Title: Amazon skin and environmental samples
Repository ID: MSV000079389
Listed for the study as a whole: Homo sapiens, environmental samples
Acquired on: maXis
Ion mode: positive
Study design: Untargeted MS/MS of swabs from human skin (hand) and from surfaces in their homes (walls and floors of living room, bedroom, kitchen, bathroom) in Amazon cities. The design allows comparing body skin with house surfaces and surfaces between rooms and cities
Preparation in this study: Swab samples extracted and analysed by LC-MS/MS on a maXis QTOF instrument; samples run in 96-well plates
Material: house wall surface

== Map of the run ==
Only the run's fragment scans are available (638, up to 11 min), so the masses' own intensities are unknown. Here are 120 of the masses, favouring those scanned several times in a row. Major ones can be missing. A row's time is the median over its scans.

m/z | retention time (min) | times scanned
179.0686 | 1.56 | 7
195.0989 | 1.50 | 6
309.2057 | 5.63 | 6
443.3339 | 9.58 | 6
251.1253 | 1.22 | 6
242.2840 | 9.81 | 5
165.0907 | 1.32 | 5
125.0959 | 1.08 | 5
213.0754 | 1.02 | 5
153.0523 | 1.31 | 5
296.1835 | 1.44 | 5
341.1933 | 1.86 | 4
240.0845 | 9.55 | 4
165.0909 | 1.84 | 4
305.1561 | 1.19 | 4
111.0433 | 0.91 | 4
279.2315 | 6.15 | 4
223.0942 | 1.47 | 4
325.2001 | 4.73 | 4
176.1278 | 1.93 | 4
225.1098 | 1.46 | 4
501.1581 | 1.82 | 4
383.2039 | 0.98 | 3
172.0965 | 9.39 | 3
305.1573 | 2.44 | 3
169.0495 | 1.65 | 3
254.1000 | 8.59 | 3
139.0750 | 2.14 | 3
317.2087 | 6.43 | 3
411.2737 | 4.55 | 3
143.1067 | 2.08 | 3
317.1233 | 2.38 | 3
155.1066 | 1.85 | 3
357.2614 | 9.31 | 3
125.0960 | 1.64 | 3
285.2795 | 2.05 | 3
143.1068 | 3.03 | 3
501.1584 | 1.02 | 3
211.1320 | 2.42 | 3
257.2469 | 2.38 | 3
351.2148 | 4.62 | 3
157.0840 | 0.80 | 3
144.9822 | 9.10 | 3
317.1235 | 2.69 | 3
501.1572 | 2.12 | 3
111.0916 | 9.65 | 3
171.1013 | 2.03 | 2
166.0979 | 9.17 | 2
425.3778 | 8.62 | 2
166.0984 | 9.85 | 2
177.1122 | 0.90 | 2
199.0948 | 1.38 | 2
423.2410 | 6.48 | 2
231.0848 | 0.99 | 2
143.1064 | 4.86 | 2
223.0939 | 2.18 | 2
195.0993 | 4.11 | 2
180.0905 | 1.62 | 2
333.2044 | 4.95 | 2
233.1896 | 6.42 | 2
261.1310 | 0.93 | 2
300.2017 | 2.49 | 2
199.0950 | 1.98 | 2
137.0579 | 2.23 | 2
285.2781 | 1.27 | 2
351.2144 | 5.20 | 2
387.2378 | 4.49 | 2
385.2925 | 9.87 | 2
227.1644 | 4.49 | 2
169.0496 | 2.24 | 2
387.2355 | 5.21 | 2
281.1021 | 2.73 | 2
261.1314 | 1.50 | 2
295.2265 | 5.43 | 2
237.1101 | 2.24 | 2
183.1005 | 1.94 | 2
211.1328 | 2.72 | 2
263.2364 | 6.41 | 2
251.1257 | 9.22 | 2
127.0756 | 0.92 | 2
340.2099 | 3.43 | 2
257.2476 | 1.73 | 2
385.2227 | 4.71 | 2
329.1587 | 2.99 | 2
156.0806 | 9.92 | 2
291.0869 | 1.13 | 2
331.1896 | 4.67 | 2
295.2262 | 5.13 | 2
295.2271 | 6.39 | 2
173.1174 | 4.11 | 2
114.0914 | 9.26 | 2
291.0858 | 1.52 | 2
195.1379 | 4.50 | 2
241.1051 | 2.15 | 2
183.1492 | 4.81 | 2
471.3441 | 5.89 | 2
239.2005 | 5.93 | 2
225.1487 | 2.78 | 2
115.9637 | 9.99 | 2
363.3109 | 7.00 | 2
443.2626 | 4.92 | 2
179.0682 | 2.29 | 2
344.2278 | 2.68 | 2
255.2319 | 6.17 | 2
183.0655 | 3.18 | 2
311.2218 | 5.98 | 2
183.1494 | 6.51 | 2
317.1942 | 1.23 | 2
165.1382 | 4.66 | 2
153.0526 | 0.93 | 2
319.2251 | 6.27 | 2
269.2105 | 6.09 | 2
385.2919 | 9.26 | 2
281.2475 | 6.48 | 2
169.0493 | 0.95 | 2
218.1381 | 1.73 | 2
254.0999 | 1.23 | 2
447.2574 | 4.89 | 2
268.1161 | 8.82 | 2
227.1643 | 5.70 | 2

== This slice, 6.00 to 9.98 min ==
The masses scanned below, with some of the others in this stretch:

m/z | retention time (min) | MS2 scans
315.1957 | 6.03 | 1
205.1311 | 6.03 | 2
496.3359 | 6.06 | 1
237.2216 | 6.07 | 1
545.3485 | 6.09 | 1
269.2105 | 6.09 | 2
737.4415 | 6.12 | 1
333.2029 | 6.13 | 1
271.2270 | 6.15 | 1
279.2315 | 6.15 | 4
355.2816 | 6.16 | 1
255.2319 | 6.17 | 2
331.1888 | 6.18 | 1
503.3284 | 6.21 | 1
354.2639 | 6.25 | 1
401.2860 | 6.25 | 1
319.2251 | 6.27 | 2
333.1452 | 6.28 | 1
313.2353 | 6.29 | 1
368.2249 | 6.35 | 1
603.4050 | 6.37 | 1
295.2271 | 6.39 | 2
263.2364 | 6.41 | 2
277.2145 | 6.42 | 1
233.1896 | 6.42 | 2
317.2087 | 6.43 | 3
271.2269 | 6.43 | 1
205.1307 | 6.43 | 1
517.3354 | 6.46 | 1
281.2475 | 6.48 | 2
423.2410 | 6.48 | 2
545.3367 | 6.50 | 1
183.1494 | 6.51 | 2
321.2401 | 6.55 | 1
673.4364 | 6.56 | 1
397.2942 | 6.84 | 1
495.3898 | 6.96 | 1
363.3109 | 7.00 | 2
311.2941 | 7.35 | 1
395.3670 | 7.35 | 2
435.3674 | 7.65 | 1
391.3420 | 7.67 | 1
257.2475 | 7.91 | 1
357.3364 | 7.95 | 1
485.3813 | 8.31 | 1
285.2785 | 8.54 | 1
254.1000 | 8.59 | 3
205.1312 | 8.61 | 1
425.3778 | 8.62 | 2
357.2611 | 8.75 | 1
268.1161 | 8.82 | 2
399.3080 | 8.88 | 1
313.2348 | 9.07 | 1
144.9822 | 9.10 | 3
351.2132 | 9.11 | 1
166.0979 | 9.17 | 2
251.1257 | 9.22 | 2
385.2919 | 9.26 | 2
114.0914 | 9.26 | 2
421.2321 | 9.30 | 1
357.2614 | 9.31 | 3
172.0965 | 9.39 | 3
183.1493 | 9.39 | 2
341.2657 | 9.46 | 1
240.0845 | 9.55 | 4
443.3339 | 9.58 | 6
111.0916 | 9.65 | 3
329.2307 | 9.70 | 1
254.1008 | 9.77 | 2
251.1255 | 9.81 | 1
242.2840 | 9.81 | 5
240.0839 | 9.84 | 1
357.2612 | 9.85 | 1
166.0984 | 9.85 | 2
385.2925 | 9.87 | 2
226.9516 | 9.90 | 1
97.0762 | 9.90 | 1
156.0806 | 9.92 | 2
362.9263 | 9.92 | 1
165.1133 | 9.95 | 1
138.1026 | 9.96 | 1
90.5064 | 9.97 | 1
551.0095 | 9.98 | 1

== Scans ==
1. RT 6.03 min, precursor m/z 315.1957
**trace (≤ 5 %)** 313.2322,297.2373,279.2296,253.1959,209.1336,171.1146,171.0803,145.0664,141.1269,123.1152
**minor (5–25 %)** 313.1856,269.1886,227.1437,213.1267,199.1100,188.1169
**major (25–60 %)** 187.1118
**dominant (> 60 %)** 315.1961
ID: Tentatively CC(C)c1ccc2c(c1)C(=O)CC1C(C)(C(=O)O)CCCC21C (C20H26O3, [M+H]+).
Structure candidates for C20H26O3 [M+H]+, most likely first:
- CC(C)c1ccc2c(c1)C(=O)CC1C(C)(C(=O)O)CCCC21C: 0.62
- CC(C)c1ccc2c(c1)C(=O)CC1C(C)(C)CCCC21C(=O)O: 0.06
- CC(C)c1ccc2c(c1)C(=O)CC1C(C)(OC=O)CCCC21C: 0.05
- CC(C)c1ccc2c(c1)CC(=O)C1C(C)(C(=O)O)CCCC21C: 0.04
- CC(C)c1ccc2c(c1)C(=O)CC1(C)C(C(=O)O)CCCC21C: 0.04
- something else: 0.19
Peak formulas, by exact mass:
- m/z 315.1961 C20H27O3+ precursor
- m/z 269.1886 C19H25O+ (loss of CH2O2)
- m/z 253.1959 C19H25+ (loss of CH2O3)
- m/z 227.1437 C16H19O+ (loss of C4H8O2)
- m/z 213.1267 C15H17O+
- m/z 209.1336 C16H17+
- m/z 187.1118 C13H15O+
- m/z 171.0803 C12H11O+
- m/z 141.1269 C9H17O+

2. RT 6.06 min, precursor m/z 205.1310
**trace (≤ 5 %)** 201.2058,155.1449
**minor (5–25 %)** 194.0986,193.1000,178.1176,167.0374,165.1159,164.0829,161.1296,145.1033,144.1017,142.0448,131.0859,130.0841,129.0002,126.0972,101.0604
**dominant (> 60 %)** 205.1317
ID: No formula scored well. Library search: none.

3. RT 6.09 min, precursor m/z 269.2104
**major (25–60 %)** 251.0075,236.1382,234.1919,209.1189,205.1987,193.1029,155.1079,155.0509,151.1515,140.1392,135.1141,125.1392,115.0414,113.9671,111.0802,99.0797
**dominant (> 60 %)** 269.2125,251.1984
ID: Tentative composition C16H29O3+. Some main peaks are unassigned, so the spectrum may be mixed.

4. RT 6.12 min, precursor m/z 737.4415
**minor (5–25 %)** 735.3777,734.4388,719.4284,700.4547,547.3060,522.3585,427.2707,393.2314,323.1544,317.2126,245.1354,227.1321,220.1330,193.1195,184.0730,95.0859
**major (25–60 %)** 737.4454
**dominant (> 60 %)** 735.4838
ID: Neutral losses: H2O to 719.4284. Fragments with one fitting formula: 95.0859 C7H11+. No formula scored well. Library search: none.

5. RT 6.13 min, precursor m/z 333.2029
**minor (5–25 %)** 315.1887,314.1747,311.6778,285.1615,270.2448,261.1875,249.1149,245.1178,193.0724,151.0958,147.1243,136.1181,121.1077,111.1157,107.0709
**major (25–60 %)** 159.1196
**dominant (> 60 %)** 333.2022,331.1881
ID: Tentative composition C18H30NaO4+. This ion alone may not settle the call. Some main peaks are unassigned, so the spectrum may be mixed.

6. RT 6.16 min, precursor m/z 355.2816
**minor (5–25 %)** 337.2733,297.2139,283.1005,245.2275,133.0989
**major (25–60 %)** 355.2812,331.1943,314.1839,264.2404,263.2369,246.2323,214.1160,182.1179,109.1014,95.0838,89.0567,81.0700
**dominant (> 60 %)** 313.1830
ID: Fragments with one fitting formula: 109.1014 C8H13+, 81.0700 C6H9+. No formula scored well. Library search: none.

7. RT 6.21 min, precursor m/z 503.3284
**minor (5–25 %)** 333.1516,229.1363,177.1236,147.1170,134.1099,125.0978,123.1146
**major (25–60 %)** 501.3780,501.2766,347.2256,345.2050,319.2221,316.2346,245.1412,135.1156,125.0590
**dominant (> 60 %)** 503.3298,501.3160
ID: Fragments with one fitting formula: 147.1170 C11H15+. No formula scored well. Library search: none.

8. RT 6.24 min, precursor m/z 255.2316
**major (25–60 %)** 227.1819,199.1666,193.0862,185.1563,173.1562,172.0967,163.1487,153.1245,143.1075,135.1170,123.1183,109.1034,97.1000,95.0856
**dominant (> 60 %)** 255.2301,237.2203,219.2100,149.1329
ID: Composition C16H31O2+; not identified further. Some main peaks are unassigned, so the spectrum may be mixed.

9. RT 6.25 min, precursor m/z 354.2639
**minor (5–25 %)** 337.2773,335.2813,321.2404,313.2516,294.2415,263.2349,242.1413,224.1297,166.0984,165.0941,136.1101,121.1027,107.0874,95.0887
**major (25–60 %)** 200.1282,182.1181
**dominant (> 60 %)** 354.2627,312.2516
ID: Composition C20H36NO4+; not identified further.
Peak formulas, by exact mass:
- m/z 354.2627 C20H36NO4+ precursor
- m/z 312.2516 C18H34NO3+ (loss of C2H2O)
- m/z 294.2415 C18H32NO2+ (loss of C2H4O2)
- m/z 200.1282 C10H18NO3+
- m/z 182.1181 C10H16NO2+
- m/z 166.0984 C10H14O2+•

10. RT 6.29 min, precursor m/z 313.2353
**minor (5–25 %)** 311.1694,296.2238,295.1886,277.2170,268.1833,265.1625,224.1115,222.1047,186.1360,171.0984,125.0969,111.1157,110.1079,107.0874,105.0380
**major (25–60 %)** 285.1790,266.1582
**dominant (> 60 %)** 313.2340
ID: Composition C16H34NaO4+; not identified further. This ion alone may not settle the call. Some main peaks are unassigned, so the spectrum may be mixed.

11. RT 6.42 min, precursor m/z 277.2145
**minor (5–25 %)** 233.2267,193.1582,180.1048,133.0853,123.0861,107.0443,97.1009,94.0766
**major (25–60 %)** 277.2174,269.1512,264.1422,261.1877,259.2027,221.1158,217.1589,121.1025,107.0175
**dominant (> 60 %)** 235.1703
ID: Composition C18H29O2+; not identified further. This scan alone may not settle the call. Some main peaks are unassigned, so the spectrum may be mixed.

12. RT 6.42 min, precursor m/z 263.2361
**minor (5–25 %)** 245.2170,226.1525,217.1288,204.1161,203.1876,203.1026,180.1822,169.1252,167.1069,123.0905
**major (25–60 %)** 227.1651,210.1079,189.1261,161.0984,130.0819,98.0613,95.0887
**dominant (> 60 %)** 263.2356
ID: Composition C18H31O+; not identified further. This scan alone may not settle the call. Some main peaks are unassigned, so the spectrum may be mixed.

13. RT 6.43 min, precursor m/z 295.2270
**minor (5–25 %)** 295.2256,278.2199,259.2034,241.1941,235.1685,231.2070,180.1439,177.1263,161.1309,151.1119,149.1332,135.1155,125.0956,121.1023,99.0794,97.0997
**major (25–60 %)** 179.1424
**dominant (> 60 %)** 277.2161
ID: Likely formula C18H30O3 ([M+H]+, ion C18H31O3+).
Peak formulas, by exact mass:
- m/z 295.2256 C18H31O3+ precursor
- m/z 277.2161 C18H29O2+ (loss of H2O)
- m/z 241.1941 C18H25+ (loss of 3 H2O)
- m/z 235.1685 C15H23O2+ (loss of C3H8O)
- m/z 179.1424 C12H19O+
- m/z 177.1263 C12H17O+
- m/z 151.1119 C10H15O+
- m/z 149.1332 C11H17+
- m/z 125.0956 C8H13O+
- m/z 99.0794 C6H11O+

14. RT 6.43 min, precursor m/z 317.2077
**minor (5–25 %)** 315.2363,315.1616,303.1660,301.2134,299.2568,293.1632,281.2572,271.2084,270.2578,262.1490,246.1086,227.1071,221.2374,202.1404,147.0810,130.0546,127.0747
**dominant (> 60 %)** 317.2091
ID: Elutes with scan 13, and the two masses fit one molecule, C18H30O3, as [M+H]+ there and [M+Na]+ here. So this ion is probably C18H30NaO3+.

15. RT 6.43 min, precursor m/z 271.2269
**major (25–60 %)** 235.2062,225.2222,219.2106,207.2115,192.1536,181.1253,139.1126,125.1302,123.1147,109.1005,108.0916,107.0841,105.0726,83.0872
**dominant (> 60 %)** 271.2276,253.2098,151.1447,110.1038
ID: Tentative composition C16H31O3+. Some main peaks are unassigned, so the spectrum may be mixed.

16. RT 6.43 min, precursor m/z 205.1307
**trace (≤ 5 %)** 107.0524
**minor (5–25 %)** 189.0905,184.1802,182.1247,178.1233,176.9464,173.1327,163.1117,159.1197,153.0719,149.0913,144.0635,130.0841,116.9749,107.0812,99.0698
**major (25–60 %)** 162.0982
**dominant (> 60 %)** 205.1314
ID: Tentative composition C10H18N2NaO+. This ion alone may not settle the call. Some main peaks are unassigned, so the spectrum may be mixed.

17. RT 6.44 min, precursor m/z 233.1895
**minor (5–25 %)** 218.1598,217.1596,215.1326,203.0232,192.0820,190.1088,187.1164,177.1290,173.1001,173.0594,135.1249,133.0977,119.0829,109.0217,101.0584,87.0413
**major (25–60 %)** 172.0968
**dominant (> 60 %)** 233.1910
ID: Tentative composition C16H25O+. The call may need more than this one scan.

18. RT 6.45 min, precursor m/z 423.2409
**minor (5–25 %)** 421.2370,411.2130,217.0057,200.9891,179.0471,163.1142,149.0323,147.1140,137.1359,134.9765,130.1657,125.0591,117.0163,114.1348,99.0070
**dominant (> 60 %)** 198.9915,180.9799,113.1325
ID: Tentatively Docusate, CCCCC(CC)COC(=O)CC(C(=O)OCC(CC)CCCC)S(=O)(=O)O (C20H38O7S, [M+H]+).
Structure candidates for C20H38O7S [M+H]+, most likely first:
- Docusate, CCCCC(CC)COC(=O)CC(C(=O)OCC(CC)CCCC)S(=O)(=O)O: 0.56
- 1,4-dioctoxy-1,4-dioxobutane-2-sulfonic acid, CCCCCCCCOC(=O)CC(C(=O)OCCCCCCCC)S(=O)(=O)O: 0.12
- something else: 0.32
Peak formulas, by exact mass:
- m/z 198.9915 C4H7O7S+
- m/z 180.9799 C4H5O6S+
- m/z 163.1142 C8H19OS+
- m/z 125.0591 C7H9O2+
- m/z 113.1325 C8H17+
- m/z 99.0070 C4H3O3+

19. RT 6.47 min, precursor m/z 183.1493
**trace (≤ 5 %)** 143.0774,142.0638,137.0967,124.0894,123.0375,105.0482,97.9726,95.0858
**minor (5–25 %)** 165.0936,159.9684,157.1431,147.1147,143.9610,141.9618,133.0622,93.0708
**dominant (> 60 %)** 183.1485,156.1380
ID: Tentative composition C10H19N2O+.
Peak formulas, by exact mass:
- m/z 183.1485 C10H19N2O+ precursor
- m/z 156.1380 C9H18NO+ (loss of HCN)
- m/z 137.0967 C9H13O+ (loss of CH6N2)
- m/z 95.0858 C7H11+ (loss of C3H8N2O)
- m/z 93.0708 C7H9+ (loss of C3H10N2O)

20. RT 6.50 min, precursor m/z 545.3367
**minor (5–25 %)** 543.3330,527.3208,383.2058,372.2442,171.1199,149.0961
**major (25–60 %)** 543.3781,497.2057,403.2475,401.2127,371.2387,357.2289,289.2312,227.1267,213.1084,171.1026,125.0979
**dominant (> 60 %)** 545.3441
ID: No formula scored well. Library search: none.

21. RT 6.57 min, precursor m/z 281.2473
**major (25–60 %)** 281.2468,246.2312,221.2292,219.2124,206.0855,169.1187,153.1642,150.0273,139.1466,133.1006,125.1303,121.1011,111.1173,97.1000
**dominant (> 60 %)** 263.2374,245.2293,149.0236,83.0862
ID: Composition C18H33O2+; not identified further.

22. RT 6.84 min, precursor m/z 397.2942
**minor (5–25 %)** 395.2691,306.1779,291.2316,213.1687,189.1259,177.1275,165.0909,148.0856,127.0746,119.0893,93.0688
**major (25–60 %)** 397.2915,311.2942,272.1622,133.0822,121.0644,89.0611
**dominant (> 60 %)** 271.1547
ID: Neutral losses: C3H2O3 to 311.2942. Tentative formulas, best first: C23H41O5+, score 0.80. Top candidate: [M+H]+ of C23H40O5. Assuming C23H41O5+: fragment formulas: 311.2942 C20H39O2+, 291.2316 C19H31O2+, 271.1547 C14H23O5+, 177.1275 C12H17O+, 165.0909 C10H13O2+, 127.0746 C7H11O2+, 121.0644 C8H9O+, 93.0688 C7H9+. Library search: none.

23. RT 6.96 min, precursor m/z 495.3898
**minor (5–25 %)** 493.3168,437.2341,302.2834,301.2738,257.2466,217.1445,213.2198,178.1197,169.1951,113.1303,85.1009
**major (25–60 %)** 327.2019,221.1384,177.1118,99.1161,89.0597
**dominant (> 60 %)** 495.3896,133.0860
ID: Likely formula C26H54O8 ([M+H]+, ion C26H55O8+).
Structure candidates for C26H54O8 [M+H]+, most likely first:
- Dodecylheptaglycol, CCCCCCCCCCCCOCCOCCOCCOCCOCCOCCOCCO: 0.48
- something else: 0.52
Peak formulas, by exact mass:
- m/z 495.3896 C26H55O8+ precursor
- m/z 327.2019 C14H31O8+
- m/z 301.2738 C18H37O3+
- m/z 257.2466 C16H33O2+
- m/z 221.1384 C10H21O5+
- m/z 217.1445 C11H21O4+
- m/z 177.1118 C8H17O4+
- m/z 169.1951 C12H25+
- m/z 133.0860 C6H13O3+
- m/z 99.1161 C7H15+
- m/z 89.0597 C4H9O2+
- m/z 85.1009 C6H13+

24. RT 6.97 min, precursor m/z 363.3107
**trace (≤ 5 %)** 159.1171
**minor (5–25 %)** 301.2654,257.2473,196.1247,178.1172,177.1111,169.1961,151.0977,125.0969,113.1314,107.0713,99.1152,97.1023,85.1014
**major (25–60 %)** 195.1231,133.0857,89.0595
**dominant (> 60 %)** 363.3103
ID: [M+H]+ of C20H42O5; a weak lead is 3,6,9,12-Tetraoxatetracosan-1-ol, CCCCCCCCCCCCOCCOCCOCCOCCO or something close to it.
Structure candidates for C20H42O5 [M+H]+, most likely first:
- 3,6,9,12-Tetraoxatetracosan-1-ol, CCCCCCCCCCCCOCCOCCOCCOCCO: 0.40
- something else: 0.60
Peak formulas, by exact mass:
- m/z 363.3103 C20H43O5+ precursor
- m/z 257.2473 C16H33O2+
- m/z 195.1231 C8H19O5+
- m/z 169.1961 C12H25+
- m/z 159.1171 C12H15+
- m/z 125.0969 C8H13O+
- m/z 113.1314 C8H17+
- m/z 107.0713 C4H11O3+
- m/z 85.1014 C6H13+

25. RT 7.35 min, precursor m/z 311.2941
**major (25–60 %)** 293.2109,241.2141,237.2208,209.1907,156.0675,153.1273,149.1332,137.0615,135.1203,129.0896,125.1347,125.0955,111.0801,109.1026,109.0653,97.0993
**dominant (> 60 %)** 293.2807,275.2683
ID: Composition C20H39O2+; not identified further.

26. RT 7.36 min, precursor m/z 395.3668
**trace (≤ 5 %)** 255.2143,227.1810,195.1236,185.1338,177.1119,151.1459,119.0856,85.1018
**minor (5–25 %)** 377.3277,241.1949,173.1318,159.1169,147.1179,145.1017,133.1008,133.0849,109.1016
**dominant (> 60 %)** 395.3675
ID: Tentative composition C29H47+. This scan alone may not settle the call.
Structure candidates, most likely first:
- Ikshusterol, CCC(CCC(C)C1CCC2C3C(O)C=C4CC(O)CCC4(C)C3CCC12C)C(C)C as [M+H-2H2O]+: 0.15
- Stigmast-4-ene-3,6-diol, CCC(CCC(C)C1CCC2C3CC(O)C4=CC(O)CCC4(C)C3CCC12C)C(C)C as [M+H-2H2O]+: 0.04
- CCC(CCC(C)C1CCC2C3C=CC4=CC=CCC4(C)C3CCC12C)C(C)C as [M+H]+: 0.03
- something else: 0.78
Peak formulas, by exact mass:
- m/z 395.3675 C29H47+ precursor
- m/z 241.1949 C18H25+
- m/z 173.1318 C13H17+
- m/z 159.1169 C12H15+
- m/z 147.1179 C11H15+
- m/z 145.1017 C11H13+
- m/z 133.1008 C10H13+
- m/z 119.0856 C9H11+
- m/z 109.1016 C8H13+
- m/z 85.1018 C6H13+

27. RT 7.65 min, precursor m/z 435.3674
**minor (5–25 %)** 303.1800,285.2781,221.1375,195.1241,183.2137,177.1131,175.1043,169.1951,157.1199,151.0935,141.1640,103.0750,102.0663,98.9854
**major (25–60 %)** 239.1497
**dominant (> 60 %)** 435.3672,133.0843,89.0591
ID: Likely formula C24H50O6 ([M+H]+, ion C24H51O6+).

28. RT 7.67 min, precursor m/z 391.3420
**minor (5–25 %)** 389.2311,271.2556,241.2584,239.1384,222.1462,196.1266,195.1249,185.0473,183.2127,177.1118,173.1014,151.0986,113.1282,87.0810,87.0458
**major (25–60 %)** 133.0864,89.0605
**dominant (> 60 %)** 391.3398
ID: Tentative composition C22H47O5+.

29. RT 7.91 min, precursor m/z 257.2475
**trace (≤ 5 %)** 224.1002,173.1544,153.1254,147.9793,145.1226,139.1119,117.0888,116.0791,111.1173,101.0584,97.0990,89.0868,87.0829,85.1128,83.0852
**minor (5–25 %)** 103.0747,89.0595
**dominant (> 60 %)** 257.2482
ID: Composition C16H33O2+; not identified further.

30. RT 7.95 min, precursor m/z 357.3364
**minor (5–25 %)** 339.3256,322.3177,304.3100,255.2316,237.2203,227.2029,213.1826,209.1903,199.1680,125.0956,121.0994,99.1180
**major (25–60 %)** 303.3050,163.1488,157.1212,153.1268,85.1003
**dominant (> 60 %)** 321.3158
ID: Likely formula C22H44O3 ([M+H]+, ion C22H45O3+).
Peak formulas, by exact mass:
- m/z 339.3256 C22H43O2+ (loss of H2O)
- m/z 321.3158 C22H41O+ (loss of 2 H2O)
- m/z 303.3050 C22H39+ (loss of 3 H2O)
- m/z 255.2316 C16H31O2+
- m/z 199.1680 C12H23O2+
- m/z 163.1488 C12H19+
- m/z 153.1268 C10H17O+
- m/z 125.0956 C8H13O+
- m/z 85.1003 C6H13+

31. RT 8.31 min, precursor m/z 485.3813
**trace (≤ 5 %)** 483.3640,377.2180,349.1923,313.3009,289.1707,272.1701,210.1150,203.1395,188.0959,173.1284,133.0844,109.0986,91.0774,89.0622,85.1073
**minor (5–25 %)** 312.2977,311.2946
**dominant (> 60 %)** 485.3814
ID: Tentative composition C26H54NaO6+. This ion alone may not settle the call.

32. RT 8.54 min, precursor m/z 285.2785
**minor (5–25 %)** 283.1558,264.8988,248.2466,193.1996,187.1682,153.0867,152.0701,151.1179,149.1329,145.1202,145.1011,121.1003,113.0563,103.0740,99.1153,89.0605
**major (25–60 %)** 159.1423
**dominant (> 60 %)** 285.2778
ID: Tentative composition C18H37O2+. Some main peaks are unassigned, so the spectrum may be mixed.

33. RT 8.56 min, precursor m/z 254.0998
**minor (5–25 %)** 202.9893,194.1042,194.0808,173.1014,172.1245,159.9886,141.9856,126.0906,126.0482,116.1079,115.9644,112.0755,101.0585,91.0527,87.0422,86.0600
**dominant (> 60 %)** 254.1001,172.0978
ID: Tentatively 2-[acetyl(2-acetyloxyethyl)amino]ethyl acetate, CC(=O)OCCN(CCOC(C)=O)C(C)=O (C10H17NO5, [M+Na]+). This scan alone may not settle the call.
Structure candidates for C10H17NO5 [M+Na]+, most likely first:
- 2-[acetyl(2-acetyloxyethyl)amino]ethyl acetate, CC(=O)OCCN(CCOC(C)=O)C(C)=O: 0.53
- something else: 0.47
Peak formulas, by exact mass:
- m/z 254.1001 C10H17NNaO5+ precursor
- m/z 194.0808 C10H12NO3+
- m/z 172.0978 C8H14NO3+ (loss of C2H3NaO2)
- m/z 126.0906 C7H12NO+
- m/z 116.1079 C6H14NO+
- m/z 112.0755 C6H10NO+
- m/z 86.0600 C4H8NO+

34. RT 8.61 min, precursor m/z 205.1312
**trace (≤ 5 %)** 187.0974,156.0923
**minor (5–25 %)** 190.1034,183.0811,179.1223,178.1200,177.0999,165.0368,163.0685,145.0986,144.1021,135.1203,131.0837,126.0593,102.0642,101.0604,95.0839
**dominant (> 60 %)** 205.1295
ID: Neutral losses: HCN to 178.1200, C2H4 to 177.0999. No formula scored well. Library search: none.

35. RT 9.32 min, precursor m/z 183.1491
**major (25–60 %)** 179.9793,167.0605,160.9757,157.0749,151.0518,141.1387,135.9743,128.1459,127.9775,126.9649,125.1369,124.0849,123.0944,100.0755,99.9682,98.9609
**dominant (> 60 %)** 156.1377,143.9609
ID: Neutral losses: HCN to 156.1377, C2H2O to 141.1387. Fragments with one fitting formula: 141.1387 C8H17N2+. No formula scored well. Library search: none.

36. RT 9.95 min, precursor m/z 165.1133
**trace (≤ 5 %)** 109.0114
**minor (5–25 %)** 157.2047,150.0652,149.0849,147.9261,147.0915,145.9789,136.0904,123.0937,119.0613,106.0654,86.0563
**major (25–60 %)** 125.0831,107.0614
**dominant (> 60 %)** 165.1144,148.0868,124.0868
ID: Composition C8H13N4+; not identified further.
Peak formulas, by exact mass:
- m/z 165.1144 C8H13N4+ precursor
- m/z 148.0868 C8H10N3+ (loss of NH3)
- m/z 125.0831 C5H9N4+ (loss of C3H4)
- m/z 124.0868 C6H10N3+ (loss of C2H3N)
- m/z 119.0613 C7H7N2+ (loss of CH6N2)
- m/z 107.0614 C6H7N2+ (loss of C2H6N2)
- m/z 106.0654 C7H8N+ (loss of CH5N3)

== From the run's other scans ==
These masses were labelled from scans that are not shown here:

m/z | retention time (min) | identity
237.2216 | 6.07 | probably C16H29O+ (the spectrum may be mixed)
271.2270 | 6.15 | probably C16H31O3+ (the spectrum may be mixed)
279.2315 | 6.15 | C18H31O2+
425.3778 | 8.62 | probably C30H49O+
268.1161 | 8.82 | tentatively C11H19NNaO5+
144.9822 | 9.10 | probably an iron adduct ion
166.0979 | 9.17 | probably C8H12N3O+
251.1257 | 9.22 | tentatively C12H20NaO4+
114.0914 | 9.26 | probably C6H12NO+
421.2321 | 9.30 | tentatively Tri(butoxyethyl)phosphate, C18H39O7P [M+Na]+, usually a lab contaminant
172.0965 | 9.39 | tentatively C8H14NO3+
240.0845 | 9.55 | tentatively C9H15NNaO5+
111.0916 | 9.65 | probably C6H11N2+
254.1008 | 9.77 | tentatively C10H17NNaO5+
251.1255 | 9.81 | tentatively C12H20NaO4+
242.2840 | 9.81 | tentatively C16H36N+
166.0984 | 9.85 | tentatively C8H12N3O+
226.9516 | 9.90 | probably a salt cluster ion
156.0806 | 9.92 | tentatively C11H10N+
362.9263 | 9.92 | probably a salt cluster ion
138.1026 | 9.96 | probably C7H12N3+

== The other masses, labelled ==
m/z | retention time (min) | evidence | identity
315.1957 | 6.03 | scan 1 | tentatively CC(C)c1ccc2c(c1)C(=O)CC1C(C)(C(=O)O)CCCC21C, C20H26O3 [M+H]+
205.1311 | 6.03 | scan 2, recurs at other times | unassigned (perhaps background, or a peak's tail)
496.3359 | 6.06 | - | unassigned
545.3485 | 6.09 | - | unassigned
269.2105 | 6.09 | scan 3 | tentatively C16H29O3+ (the spectrum may be mixed)
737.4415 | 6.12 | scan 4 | unassigned
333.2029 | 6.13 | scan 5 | tentatively C18H30NaO4+ (the spectrum may be mixed)
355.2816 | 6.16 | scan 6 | unassigned
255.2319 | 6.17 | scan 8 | probably C16H31O2+ (the spectrum may be mixed)
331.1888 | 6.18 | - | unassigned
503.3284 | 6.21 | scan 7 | unassigned
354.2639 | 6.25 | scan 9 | C20H36NO4+
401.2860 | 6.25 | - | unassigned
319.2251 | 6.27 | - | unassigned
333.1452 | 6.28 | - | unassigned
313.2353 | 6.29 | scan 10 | probably C16H34NaO4+ (the spectrum may be mixed)
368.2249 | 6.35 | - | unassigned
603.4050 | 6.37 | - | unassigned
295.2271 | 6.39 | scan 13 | probably C18H30O3 [M+H]+
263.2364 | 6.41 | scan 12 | probably C18H31O+ (the spectrum may be mixed)
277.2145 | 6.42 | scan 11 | probably C18H29O2+ (the spectrum may be mixed)
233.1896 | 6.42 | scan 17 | tentatively C16H25O+
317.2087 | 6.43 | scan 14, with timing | probably [M+Na]+ of the molecule that gives 295.2271 (C18H30O3)
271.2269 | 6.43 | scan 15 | tentatively C16H31O3+ (the spectrum may be mixed)
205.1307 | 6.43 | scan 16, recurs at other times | tentatively C10H18N2NaO+ (the spectrum may be mixed) (perhaps background, or a peak's tail)
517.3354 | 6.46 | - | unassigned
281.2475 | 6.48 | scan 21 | probably C18H33O2+
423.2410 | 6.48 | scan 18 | tentatively Docusate, C20H38O7S [M+H]+, usually a lab contaminant
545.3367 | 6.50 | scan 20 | unassigned
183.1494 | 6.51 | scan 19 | tentatively C10H19N2O+
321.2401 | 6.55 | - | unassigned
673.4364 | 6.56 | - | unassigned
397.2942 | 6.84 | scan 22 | unassigned
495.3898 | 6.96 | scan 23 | probably C26H54O8 [M+H]+
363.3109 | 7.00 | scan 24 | tentatively 3,6,9,12-Tetraoxatetracosan-1-ol or an isomer, C20H42O5 [M+H]+, usually a lab contaminant
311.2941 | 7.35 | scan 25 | probably C20H39O2+
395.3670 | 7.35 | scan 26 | tentatively C29H47+
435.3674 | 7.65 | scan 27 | probably C24H50O6 [M+H]+
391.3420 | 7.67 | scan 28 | tentatively C22H47O5+
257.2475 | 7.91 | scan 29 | probably C16H33O2+
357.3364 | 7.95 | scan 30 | probably C22H44O3 [M+H]+
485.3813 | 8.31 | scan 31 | tentatively C26H54NaO6+
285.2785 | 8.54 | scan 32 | tentatively C18H37O2+ (the spectrum may be mixed)
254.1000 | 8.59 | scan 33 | tentatively 2-[acetyl(2-acetyloxyethyl)amino]ethyl acetate, C10H17NO5 [M+Na]+, usually a lab contaminant
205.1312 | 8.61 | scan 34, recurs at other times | unassigned (perhaps background, or a peak's tail)
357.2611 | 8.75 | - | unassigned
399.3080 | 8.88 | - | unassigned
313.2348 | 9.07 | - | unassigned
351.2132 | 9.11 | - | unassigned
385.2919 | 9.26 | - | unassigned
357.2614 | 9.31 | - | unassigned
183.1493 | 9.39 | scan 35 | unassigned
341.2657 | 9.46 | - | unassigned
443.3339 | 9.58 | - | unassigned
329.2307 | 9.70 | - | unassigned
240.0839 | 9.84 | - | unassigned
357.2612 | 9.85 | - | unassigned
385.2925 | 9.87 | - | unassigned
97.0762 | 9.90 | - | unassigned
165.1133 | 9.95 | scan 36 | C8H13N4+
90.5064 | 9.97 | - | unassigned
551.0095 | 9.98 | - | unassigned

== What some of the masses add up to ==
- At 6.39 min, 2 masses probably come from one molecule, C18H30O3: 295.2271 [M+H]+ and 317.2087 [M+Na]+.